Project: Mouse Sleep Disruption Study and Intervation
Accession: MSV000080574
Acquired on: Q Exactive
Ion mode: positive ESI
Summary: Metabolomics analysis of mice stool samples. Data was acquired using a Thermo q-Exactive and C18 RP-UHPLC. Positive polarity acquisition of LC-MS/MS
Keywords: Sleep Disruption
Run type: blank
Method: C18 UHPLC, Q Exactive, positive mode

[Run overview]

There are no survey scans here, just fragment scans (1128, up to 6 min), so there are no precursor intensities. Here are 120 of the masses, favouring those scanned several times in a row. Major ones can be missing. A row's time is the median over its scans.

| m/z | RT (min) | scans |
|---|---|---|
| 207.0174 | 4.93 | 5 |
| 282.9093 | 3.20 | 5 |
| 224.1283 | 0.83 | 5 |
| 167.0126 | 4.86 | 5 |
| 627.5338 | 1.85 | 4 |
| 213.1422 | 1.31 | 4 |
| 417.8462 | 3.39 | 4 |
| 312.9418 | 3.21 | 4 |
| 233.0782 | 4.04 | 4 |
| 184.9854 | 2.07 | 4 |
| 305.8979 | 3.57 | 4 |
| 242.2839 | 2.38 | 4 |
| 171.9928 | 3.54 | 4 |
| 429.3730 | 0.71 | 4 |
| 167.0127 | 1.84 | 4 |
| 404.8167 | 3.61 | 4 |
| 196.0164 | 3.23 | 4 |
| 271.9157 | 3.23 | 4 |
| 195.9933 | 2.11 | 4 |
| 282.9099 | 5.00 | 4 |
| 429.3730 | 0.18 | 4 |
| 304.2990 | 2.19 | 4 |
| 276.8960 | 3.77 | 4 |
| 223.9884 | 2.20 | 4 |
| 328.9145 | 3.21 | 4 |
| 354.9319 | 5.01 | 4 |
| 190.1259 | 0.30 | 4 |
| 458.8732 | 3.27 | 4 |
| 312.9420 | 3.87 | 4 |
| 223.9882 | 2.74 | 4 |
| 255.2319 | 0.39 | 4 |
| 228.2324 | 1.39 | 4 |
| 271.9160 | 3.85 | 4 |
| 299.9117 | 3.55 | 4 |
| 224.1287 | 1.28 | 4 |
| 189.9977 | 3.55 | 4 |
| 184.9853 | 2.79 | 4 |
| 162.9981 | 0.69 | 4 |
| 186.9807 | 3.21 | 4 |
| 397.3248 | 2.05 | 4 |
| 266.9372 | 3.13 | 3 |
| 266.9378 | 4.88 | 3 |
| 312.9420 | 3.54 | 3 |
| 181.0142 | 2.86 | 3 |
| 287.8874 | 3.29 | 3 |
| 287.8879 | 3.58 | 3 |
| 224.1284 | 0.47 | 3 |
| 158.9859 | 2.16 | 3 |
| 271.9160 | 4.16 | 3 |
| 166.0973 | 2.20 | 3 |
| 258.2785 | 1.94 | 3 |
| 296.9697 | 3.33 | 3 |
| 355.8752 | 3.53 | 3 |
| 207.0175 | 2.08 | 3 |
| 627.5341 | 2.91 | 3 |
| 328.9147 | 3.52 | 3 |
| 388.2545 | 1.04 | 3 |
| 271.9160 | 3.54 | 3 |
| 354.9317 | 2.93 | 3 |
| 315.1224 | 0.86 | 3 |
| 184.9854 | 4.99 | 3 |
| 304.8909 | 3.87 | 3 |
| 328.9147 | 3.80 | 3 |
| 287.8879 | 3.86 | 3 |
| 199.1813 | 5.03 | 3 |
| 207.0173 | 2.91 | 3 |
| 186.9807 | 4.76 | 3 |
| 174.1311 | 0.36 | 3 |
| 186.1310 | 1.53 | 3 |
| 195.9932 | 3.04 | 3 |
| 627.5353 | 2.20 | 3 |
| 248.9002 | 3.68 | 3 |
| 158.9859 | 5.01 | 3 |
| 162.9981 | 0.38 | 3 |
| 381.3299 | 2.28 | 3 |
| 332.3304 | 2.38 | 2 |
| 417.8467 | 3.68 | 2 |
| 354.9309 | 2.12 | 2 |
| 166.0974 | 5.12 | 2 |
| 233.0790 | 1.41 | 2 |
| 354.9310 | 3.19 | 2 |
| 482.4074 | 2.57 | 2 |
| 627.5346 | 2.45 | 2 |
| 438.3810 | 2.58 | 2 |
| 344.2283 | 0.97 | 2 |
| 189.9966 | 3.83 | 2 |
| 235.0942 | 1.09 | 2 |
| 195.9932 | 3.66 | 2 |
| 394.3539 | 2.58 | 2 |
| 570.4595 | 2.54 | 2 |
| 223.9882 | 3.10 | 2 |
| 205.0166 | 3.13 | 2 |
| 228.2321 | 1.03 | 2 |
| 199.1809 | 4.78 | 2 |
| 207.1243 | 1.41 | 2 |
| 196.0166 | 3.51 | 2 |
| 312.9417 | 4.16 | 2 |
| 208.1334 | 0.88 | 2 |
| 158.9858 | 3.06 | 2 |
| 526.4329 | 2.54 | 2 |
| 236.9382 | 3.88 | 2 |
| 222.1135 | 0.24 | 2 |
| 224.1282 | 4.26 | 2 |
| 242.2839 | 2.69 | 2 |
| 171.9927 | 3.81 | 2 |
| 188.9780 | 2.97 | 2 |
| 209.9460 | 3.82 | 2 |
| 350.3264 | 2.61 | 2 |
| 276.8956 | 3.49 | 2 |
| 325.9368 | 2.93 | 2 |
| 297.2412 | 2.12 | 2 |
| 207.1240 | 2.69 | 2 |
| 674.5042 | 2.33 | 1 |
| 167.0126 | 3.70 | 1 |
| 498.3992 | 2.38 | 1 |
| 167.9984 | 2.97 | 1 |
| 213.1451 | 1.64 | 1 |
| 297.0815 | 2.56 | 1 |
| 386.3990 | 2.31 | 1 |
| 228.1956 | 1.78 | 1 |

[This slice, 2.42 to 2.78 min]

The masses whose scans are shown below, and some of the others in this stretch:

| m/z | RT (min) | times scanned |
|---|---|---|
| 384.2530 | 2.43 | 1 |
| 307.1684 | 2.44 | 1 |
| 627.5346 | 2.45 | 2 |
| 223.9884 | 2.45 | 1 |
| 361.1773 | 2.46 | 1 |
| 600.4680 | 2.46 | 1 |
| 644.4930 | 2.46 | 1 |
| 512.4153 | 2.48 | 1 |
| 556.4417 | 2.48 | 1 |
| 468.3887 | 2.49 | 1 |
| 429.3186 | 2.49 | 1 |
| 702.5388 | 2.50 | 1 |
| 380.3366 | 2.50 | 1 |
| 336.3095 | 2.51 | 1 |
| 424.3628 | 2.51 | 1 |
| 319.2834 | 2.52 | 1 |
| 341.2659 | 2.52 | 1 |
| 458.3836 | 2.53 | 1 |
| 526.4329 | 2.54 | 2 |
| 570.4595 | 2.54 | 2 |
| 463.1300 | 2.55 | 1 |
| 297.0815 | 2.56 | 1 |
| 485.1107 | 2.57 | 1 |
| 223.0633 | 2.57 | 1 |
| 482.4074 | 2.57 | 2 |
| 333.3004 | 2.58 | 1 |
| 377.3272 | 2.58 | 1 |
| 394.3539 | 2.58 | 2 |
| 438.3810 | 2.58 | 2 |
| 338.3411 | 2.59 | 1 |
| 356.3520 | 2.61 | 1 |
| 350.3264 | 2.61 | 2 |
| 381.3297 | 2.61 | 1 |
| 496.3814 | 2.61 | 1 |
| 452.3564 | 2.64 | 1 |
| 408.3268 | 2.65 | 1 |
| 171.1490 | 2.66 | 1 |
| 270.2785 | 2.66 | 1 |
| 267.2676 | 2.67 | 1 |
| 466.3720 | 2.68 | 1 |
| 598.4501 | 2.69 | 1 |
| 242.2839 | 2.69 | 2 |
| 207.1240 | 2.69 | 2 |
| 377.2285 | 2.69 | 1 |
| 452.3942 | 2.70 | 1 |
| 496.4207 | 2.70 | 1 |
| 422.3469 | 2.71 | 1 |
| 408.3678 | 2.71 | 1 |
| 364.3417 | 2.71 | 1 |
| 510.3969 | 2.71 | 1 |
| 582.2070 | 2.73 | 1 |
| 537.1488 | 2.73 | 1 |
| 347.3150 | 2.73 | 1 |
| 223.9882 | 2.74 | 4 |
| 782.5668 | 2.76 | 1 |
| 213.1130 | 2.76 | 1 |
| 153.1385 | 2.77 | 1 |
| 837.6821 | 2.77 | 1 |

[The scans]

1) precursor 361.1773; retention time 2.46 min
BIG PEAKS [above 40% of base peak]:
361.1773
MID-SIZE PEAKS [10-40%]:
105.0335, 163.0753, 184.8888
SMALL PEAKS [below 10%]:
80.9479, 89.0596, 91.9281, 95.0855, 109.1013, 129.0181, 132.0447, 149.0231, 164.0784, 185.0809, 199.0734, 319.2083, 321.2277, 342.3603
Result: Unassigned.

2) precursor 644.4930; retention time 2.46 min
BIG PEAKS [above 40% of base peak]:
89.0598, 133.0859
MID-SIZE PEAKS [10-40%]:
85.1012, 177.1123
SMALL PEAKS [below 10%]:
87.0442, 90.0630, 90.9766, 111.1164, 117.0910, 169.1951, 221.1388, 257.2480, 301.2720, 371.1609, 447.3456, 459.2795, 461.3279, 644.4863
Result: [M+NH4]+ of C32H66O11; a weak lead is CCCCCCCCCCCCOCCOCCOCCOCCOCCOCCOCCOCCOCCOCCO or something close to it. Confidence 0.66.
Fragment ions:
85.1012 C6H13+
87.0442 C4H7O2+
89.0598 C4H9O2+
117.0910 C6H13O2+
133.0859 C6H13O3+
177.1123 C8H17O4+
257.2480 C16H33O2+

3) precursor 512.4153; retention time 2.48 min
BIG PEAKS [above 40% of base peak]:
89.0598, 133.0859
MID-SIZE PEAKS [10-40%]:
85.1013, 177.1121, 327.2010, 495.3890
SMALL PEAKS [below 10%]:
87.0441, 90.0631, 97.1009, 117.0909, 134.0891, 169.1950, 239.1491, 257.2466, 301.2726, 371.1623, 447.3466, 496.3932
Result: Likely Dodecylheptaglycol, CCCCCCCCCCCCOCCOCCOCCOCCOCCOCCOCCO or a close isomer (C26H54O8, [M+NH4]+). Confidence 0.70.
Fragment ions:
85.1013 C6H13+
89.0598 C4H9O2+
117.0909 C6H13O2+
133.0859 C6H13O3+
177.1121 C8H17O4+
257.2466 C16H33O2+
327.2010 C14H31O8+
495.3890 C26H55O8+

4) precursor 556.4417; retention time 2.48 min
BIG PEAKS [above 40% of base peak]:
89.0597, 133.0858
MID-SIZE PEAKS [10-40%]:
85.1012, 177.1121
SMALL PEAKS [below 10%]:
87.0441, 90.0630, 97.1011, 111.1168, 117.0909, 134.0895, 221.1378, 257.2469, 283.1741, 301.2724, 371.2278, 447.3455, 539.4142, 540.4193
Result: [M+NH4]+ of C28H58O9; a weak lead is Octaethylene glycol monododecyl ether, CCCCCCCCCCCCOCCOCCOCCOCCOCCOCCOCCOCCO or something close to it. Confidence 0.58. Class: Organooxygen compounds.
Fragment ions:
85.1012 C6H13+
87.0441 C4H7O2+
89.0597 C4H9O2+
117.0909 C6H13O2+
133.0858 C6H13O3+
177.1121 C8H17O4+
257.2469 C16H33O2+
301.2724 C18H37O3+
371.2278 C16H35O9+
539.4142 C28H59O9+

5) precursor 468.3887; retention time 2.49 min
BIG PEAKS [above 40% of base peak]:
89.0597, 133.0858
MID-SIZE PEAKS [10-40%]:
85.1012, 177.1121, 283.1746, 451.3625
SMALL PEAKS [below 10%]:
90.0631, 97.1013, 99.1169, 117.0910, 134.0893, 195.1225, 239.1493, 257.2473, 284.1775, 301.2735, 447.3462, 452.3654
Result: C24H54NO7+; most likely C24H50O7 as [M+NH4]+. No structure assigned. Confidence 0.82.
Fragment ions:
85.1012 C6H13+
257.2473 C16H33O2+
283.1746 C12H27O7+
451.3625 C24H51O7+
Ranked candidates for C24H50O7 [M+NH4]+:
Hexaethylene glycol monododecyl ether, CCCCCCCCCCCCOCCOCCOCCOCCOCCOCCO: 38%
CCCCCCCCCCC(C)OCCOCCOCCOCCOCCOCCO (in silico): 5%
none of these: 57%

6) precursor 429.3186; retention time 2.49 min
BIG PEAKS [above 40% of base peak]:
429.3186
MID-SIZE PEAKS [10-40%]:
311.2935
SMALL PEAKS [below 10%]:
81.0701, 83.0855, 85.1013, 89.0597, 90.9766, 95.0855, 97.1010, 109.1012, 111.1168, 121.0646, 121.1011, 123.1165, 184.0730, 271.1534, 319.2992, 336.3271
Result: Likely Laureth-5, CCCCCCCCCCCCOCCOCCOCCOCCOCCO or a close isomer (C22H46O6, [M+Na]+). Confidence 0.76. Class: Organooxygen compounds. Another ion of the same compound would help confirm this.
Fragment ions:
81.0701 C6H9+
83.0855 C6H11+
85.1013 C6H13+
95.0855 C7H11+
97.1010 C7H13+
109.1012 C8H13+
111.1168 C8H15+
121.0646 C8H9O+
121.1011 C9H13+
123.1165 C9H15+
271.1534 C12H24NaO5+
311.2935 C20H39O2+
319.2992 C20H40NaO+
429.3186 precursor

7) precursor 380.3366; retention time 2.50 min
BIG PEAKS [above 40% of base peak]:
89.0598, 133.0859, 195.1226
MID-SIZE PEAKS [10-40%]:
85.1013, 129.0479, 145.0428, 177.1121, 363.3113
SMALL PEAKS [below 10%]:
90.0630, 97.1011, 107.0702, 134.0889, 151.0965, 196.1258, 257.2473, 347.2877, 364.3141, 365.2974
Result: Likely 3,6,9,12-Tetraoxatetracosan-1-ol, CCCCCCCCCCCCOCCOCCOCCOCCO or a close isomer (C20H42O5, [M+NH4]+). Confidence 0.82.
Fragment ions:
85.1013 C6H13+
107.0702 C4H11O3+
151.0965 C6H15O4+
195.1226 C8H19O5+
363.3113 C20H43O5+

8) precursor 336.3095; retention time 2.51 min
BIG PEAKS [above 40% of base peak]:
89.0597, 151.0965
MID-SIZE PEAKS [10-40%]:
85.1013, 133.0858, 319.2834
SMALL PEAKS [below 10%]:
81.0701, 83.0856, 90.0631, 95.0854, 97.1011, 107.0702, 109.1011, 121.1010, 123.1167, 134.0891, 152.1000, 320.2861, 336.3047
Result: Likely Triethylene Glycol Monododecyl Ether, CCCCCCCCCCCCOCCOCCOCCO or a close isomer (C18H38O4, [M+NH4]+). Confidence 0.72.
Fragment ions:
81.0701 C6H9+
85.1013 C6H13+
95.0854 C7H11+
107.0702 C4H11O3+
151.0965 C6H15O4+
319.2834 C18H39O4+

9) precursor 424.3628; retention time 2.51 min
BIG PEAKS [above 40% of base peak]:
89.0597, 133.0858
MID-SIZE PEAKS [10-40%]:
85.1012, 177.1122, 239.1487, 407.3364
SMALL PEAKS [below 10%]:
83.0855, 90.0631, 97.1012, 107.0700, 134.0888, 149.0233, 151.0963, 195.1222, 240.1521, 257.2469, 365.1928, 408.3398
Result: Comes out with scan 6, and together they fit one molecule, C22H46O6, as [M+Na]+ there and [M+NH4]+ here. Likely Laureth-5, CCCCCCCCCCCCOCCOCCOCCOCCOCCO or a close isomer (C22H46O6, [M+NH4]+). Confidence 0.81. Class: Organooxygen compounds.
Fragment ions:
85.1012 C6H13+
151.0963 C6H15O4+
239.1487 C10H23O6+
407.3364 C22H47O6+

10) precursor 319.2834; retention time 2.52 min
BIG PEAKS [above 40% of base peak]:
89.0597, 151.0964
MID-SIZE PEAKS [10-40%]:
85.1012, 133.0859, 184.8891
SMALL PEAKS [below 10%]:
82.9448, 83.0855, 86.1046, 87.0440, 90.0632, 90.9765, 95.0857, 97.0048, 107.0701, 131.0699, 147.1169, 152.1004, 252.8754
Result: Comes out with scan 8, and the two masses fit one molecule, C18H38O4, as [M+NH4]+ there and [M+H]+ here. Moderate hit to Triethylene Glycol Monododecyl Ether, C(CCCCCCCC)CCCOCCOCCOCCO; C18H38O4 as [M+H]+. The formula is firmer than the structure. Chain, branch and double-bond positions are not determined.
Fragment ions:
85.1012 C6H13+
107.0701 C4H11O3+
151.0964 C6H15O4+

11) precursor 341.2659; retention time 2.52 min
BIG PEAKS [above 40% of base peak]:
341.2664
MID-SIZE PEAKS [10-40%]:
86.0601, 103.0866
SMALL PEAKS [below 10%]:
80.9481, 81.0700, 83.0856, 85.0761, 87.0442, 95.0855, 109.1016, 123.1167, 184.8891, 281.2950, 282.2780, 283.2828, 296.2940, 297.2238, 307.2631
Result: Comes out with scan 8, and together they fit one molecule, C18H38O4, as [M+NH4]+ there and [M+Na]+ here. So this ion is probably C18H38NaO4+.

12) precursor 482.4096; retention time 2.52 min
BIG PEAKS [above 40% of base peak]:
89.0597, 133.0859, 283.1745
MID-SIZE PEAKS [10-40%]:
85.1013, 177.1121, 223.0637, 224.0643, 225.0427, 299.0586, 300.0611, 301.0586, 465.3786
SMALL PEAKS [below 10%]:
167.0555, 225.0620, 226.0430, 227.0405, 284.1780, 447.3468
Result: Unknown.

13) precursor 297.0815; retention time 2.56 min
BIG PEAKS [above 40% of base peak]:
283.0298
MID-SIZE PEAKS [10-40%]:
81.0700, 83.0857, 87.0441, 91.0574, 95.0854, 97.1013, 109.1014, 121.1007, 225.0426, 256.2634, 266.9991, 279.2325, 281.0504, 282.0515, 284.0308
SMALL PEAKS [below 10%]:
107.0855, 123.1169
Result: Unassigned.

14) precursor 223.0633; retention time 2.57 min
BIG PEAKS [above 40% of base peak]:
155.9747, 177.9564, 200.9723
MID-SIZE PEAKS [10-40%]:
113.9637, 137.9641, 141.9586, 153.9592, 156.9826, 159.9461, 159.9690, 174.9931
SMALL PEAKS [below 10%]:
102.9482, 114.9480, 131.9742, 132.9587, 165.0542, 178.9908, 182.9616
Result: Reads as inorganic or metal-containing ion. Confidence 0.80.

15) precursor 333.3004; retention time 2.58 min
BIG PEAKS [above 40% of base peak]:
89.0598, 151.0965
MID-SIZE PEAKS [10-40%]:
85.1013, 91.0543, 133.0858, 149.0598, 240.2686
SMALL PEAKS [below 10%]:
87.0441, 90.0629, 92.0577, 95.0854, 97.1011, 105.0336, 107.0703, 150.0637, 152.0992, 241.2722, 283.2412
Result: [M+H]+ of C19H40O4; a weak lead is 2-[2-(2-tridecoxyethoxy)ethoxy]ethanol, CCCCCCCCCCCCCOCCOCCOCCO or something close to it. Confidence 0.62.
Fragment ions:
85.1013 C6H13+
91.0543 C7H7+
107.0703 C4H11O3+
151.0965 C6H15O4+

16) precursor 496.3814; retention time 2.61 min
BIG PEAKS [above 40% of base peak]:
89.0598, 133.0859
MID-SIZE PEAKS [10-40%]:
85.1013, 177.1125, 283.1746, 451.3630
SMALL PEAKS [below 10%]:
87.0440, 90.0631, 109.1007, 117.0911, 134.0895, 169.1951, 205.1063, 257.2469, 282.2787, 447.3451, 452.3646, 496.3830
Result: C25H54NO8+; most likely C25H50O8 as [M+NH4]+. No structure assigned. Confidence 0.75.
Fragment ions:
85.1013 C6H13+
87.0440 C4H7O2+
89.0598 C4H9O2+
133.0859 C6H13O3+
177.1125 C8H17O4+
257.2469 C16H33O2+
283.1746 C12H27O7+
451.3630 C24H51O7+
496.3830 precursor
Ranked candidates for C25H50O8 [M+NH4]+:
CCCCCCCCCCCCOCCOCCOCCOCCOCCOCCOC=O (in silico): 16%
none of these: 84%

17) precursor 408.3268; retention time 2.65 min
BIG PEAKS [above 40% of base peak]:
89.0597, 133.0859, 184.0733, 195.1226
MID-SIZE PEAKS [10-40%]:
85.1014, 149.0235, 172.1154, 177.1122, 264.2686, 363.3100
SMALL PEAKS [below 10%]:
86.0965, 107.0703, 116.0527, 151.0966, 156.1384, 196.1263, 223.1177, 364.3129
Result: Unassigned.

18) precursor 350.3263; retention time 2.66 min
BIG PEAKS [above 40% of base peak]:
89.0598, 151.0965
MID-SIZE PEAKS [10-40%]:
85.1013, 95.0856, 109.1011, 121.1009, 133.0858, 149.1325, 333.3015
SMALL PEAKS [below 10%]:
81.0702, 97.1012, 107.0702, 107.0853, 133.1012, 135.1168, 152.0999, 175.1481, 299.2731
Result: Comes out with scan 15, and together they fit one molecule, C19H40O4, as [M+H]+ there and [M+NH4]+ here. The ion is then C19H44NO4+.
Fragment ions:
81.0702 C6H9+
85.1013 C6H13+
95.0856 C7H11+
97.1012 C7H13+
107.0702 C4H11O3+
107.0853 C8H11+
109.1011 C8H13+
121.1009 C9H13+
133.1012 C10H13+
135.1168 C10H15+
149.1325 C11H17+
151.0965 C6H15O4+
175.1481 C13H19+
333.3015 C19H41O4+
Ranked candidates for C19H40O4 [M+NH4]+:
2-[2-(2-tridecoxyethoxy)ethoxy]ethanol, CCCCCCCCCCCCCOCCOCCOCCO: 50%
2-[2-(2-tridecan-2-yloxyethoxy)ethoxy]ethanol, CCCCCCCCCCCC(C)OCCOCCOCCO: 9%
none of these: 41%

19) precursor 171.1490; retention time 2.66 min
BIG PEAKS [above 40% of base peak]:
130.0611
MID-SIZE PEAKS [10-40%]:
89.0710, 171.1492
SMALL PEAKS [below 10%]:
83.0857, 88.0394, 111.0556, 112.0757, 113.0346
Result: C9H19N2O+; most likely C9H18N2O as [M+H]+. No structure assigned. Some main peaks are unassigned, so the spectrum may be mixed.

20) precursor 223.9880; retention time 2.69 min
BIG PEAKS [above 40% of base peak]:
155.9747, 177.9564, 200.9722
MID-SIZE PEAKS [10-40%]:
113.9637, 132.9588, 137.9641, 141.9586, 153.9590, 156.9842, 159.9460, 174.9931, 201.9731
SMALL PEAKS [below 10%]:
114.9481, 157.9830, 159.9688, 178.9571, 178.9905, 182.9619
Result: Reads as inorganic or metal-containing ion. Confidence 0.80.

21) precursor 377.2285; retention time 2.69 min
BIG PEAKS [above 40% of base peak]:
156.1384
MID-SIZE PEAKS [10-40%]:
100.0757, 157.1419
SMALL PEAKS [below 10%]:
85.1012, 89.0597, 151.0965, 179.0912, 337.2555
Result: C17H33N2O7+; most likely C17H32N2O7 as [M+H]+. No structure assigned. This scan alone may not settle the call. Confidence 0.82.
Fragment ions:
100.0757 C5H10NO+
156.1384 C9H18NO+

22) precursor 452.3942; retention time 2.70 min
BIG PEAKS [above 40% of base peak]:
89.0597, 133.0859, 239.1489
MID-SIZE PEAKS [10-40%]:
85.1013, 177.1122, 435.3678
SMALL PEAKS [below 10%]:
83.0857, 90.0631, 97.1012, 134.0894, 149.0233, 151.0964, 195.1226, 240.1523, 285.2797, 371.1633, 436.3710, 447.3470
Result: [M+NH4]+ of C24H50O6; a weak lead is CCCCCCCCCCCCCCOCCOCCOCCOCCOCCO or something close to it. Confidence 0.62.
Fragment ions:
85.1013 C6H13+
151.0964 C6H15O4+
195.1226 C8H19O5+
239.1489 C10H23O6+
435.3678 C24H51O6+

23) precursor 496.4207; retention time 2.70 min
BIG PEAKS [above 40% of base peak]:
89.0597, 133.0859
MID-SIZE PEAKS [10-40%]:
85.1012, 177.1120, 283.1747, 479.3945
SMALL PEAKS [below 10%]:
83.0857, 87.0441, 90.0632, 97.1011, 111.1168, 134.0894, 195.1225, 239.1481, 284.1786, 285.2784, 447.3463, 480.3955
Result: C26H58NO7+; most likely C26H54O7 as [M+NH4]+. No structure assigned. Confidence 0.89.
Fragment ions:
85.1012 C6H13+
97.1011 C7H13+
283.1747 C12H27O7+
479.3945 C26H55O7+

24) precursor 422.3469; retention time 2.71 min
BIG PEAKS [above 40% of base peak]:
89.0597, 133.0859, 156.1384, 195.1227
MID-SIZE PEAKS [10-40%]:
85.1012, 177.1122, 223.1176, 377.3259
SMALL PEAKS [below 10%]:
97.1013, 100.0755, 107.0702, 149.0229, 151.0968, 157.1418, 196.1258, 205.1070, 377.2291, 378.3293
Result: Ion formula probably C22H48NO6+. Confidence 0.86.
Fragment ions:
85.1012 C6H13+
107.0702 C4H11O3+
151.0968 C6H15O4+
156.1384 C9H18NO+
195.1227 C8H19O5+
205.1070 C9H17O5+
223.1176 C9H19O6+
377.3259 C21H45O5+

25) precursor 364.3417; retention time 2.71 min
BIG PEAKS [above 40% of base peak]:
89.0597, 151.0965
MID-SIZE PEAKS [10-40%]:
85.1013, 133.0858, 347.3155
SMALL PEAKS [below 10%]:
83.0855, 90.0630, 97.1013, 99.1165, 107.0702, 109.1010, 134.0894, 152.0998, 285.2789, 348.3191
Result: [M+NH4]+ of C20H42O4; a weak lead is 2-[2-(2-tetradecoxyethoxy)ethoxy]ethanol, CCCCCCCCCCCCCCOCCOCCOCCO or something close to it. Confidence 0.61. Class: Organooxygen compounds.
Fragment ions:
85.1013 C6H13+
107.0702 C4H11O3+
151.0965 C6H15O4+
347.3155 C20H43O4+

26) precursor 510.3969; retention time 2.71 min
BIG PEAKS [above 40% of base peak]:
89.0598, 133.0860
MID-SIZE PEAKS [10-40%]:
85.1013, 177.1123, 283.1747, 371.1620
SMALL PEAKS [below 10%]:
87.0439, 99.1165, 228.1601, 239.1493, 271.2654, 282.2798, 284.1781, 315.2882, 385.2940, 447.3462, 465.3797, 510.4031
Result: C26H56NO8+; most likely C26H52O8 as [M+NH4]+. No structure assigned. Confidence 0.73.
Fragment ions:
85.1013 C6H13+
89.0598 C4H9O2+
133.0860 C6H13O3+
177.1123 C8H17O4+
283.1747 C12H27O7+
465.3797 C25H53O7+
510.4031 precursor

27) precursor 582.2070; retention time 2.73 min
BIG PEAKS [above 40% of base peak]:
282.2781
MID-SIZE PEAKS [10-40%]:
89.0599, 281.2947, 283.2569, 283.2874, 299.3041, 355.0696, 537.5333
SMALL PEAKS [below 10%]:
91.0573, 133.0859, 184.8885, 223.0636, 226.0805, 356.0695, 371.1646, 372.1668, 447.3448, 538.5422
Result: Reads as siloxane background ion. This scan alone may not settle the call. Confidence 0.93.

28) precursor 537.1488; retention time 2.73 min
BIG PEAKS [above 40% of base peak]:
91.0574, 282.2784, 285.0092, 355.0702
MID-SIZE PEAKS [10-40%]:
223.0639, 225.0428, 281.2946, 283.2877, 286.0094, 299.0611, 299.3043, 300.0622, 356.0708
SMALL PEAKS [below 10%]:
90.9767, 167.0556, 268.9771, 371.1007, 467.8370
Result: Reads as siloxane background ion. Confidence 0.95.

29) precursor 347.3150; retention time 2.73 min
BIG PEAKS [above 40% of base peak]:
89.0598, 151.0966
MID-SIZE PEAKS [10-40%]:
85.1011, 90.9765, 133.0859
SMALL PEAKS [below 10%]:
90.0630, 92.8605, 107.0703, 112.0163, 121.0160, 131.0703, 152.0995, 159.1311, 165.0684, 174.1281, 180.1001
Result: Appears at about the same time as scan 25, and the two masses fit one molecule, C20H42O4, as [M+NH4]+ there and [M+H]+ here. Likely 2-[2-(2-tetradecoxyethoxy)ethoxy]ethanol, CCCCCCCCCCCCCCOCCOCCOCCO or a close isomer (C20H42O4, [M+H]+). Confidence 0.72.
Fragment ions:
85.1011 C6H13+
107.0703 C4H11O3+
151.0966 C6H15O4+

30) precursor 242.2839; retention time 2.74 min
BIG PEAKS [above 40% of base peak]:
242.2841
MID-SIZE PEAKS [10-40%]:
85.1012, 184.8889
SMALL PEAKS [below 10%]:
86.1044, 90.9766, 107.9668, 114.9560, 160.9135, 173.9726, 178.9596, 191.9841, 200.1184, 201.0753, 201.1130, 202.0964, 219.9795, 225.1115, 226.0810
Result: Ion formula C16H36N+; adduct and structure open.

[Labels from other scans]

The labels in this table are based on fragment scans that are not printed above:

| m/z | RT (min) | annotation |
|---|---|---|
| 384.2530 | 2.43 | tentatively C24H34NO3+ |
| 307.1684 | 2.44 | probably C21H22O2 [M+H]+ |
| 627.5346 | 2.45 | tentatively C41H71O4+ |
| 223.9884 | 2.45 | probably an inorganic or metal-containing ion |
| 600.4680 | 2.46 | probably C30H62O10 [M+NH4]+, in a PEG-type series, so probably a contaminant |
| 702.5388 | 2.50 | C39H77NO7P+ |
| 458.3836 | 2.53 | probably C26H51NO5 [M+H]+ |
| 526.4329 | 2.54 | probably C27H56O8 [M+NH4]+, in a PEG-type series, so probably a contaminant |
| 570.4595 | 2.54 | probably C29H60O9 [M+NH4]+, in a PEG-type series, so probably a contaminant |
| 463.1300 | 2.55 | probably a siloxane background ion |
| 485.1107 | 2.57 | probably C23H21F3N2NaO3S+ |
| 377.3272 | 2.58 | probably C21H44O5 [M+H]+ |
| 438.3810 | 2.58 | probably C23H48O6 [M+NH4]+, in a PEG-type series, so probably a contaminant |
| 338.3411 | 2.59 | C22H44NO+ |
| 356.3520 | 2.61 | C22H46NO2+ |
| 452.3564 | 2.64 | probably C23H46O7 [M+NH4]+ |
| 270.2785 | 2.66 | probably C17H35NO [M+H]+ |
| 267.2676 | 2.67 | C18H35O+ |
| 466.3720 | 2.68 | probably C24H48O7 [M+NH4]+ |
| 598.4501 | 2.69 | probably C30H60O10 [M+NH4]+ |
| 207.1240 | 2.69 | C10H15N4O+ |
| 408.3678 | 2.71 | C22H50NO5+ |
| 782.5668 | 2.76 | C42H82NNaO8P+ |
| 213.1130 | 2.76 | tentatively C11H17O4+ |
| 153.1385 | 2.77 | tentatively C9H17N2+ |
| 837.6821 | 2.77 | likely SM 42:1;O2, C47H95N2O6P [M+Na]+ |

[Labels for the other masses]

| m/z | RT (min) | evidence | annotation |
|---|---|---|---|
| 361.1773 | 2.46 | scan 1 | unlabelled |
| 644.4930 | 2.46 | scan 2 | tentatively CCCCCCCCCCCCOCCOCCOCCOCCOCCOCCOCCOCCOCCOCCO or an isomer, C32H66O11 [M+NH4]+, usually a lab contaminant |
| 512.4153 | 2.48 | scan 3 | likely Dodecylheptaglycol or an isomer, C26H54O8 [M+NH4]+, usually a lab contaminant |
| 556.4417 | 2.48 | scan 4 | tentatively Octaethylene glycol monododecyl ether or an isomer, C28H58O9 [M+NH4]+, usually a lab contaminant |
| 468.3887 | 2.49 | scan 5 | probably C24H50O7 [M+NH4]+, in a PEG-type series, so probably a contaminant |
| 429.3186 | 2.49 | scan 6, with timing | probably [M+Na]+ of the molecule that gives 424.3628 (likely Laureth-5 or an isomer), usually a lab contaminant |
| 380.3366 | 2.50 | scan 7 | likely 3,6,9,12-Tetraoxatetracosan-1-ol or an isomer, C20H42O5 [M+NH4]+, usually a lab contaminant |
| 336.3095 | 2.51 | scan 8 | likely Triethylene Glycol Monododecyl Ether or an isomer, C18H38O4 [M+NH4]+, usually a lab contaminant |
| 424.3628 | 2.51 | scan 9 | likely Laureth-5 or an isomer, C22H46O6 [M+NH4]+, usually a lab contaminant |
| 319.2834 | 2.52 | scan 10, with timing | probably [M+H]+ of the molecule that gives 336.3095 (likely Triethylene Glycol Monododecyl Ether or an isomer), usually a lab contaminant |
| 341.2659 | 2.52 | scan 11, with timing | probably [M+Na]+ of the molecule that gives 336.3095 (likely Triethylene Glycol Monododecyl Ether or an isomer), usually a lab contaminant |
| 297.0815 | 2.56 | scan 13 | unlabelled |
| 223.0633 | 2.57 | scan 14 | probably an inorganic or metal-containing ion |
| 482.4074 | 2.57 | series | probably a PEG-type polymer or detergent, one of a series 44.026 Da apart in neutral mass |
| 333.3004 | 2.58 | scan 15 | tentatively 2-[2-(2-tridecoxyethoxy)ethoxy]ethanol or an isomer, C19H40O4 [M+H]+, usually a lab contaminant |
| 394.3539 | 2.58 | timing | probably [M+NH4]+ of the molecule that gives 377.3272 (C21H44O5) |
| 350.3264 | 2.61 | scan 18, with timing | probably [M+NH4]+ of the molecule that gives 333.3004 (tentatively 2-[2-(2-tridecoxyethoxy)ethoxy]ethanol or an isomer), usually a lab contaminant |
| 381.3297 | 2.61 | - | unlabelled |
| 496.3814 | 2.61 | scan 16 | probably C25H50O8 [M+NH4]+ |
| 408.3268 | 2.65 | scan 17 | unlabelled |
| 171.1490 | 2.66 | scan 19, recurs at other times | probably C9H18N2O [M+H]+ (the spectrum may be mixed) (perhaps background, or a peak's tail) |
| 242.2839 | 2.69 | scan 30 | probably C16H36N+ |
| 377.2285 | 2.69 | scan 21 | probably C17H32N2O7 [M+H]+ |
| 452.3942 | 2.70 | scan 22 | tentatively CCCCCCCCCCCCCCOCCOCCOCCOCCOCCO or an isomer, C24H50O6 [M+NH4]+, usually a lab contaminant |
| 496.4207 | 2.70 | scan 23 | probably C26H54O7 [M+NH4]+ |
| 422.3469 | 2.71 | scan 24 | tentatively C22H48NO6+ |
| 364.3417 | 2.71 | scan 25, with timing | probably [M+NH4]+ of the molecule that gives 347.3150 (likely 2-[2-(2-tetradecoxyethoxy)ethoxy]ethanol or an isomer), usually a lab contaminant |
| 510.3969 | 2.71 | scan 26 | probably C26H52O8 [M+NH4]+ |
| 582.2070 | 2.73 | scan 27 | probably a siloxane background ion |
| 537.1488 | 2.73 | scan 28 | probably a siloxane background ion |
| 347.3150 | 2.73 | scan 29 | likely 2-[2-(2-tetradecoxyethoxy)ethoxy]ethanol or an isomer, C20H42O4 [M+H]+, usually a lab contaminant |
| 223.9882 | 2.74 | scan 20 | probably an inorganic or metal-containing ion |

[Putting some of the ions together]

- At 2.51 min, 3 masses probably come from one molecule, likely Triethylene Glycol Monododecyl Ether or an isomer (C18H38O4), usually a lab contaminant: 336.3095 [M+NH4]+, 319.2834 [M+H]+ and 341.2659 [M+Na]+.
- At 2.51 min, 2 masses probably come from one molecule, likely Laureth-5 or an isomer (C22H46O6), usually a lab contaminant: 424.3628 [M+NH4]+ and 429.3186 [M+Na]+.
- At 2.58 min, 2 masses probably come from one molecule, tentatively 2-[2-(2-tridecoxyethoxy)ethoxy]ethanol or an isomer (C19H40O4), usually a lab contaminant: 333.3004 [M+H]+ and 350.3264 [M+NH4]+.
- At 2.58 min, 2 masses probably come from one molecule, C21H44O5: 377.3272 [M+H]+ and 394.3539 [M+NH4]+.
- At 2.73 min, 2 masses probably come from one molecule, likely 2-[2-(2-tetradecoxyethoxy)ethoxy]ethanol or an isomer (C20H42O4), usually a lab contaminant: 347.3150 [M+H]+ and 364.3417 [M+NH4]+.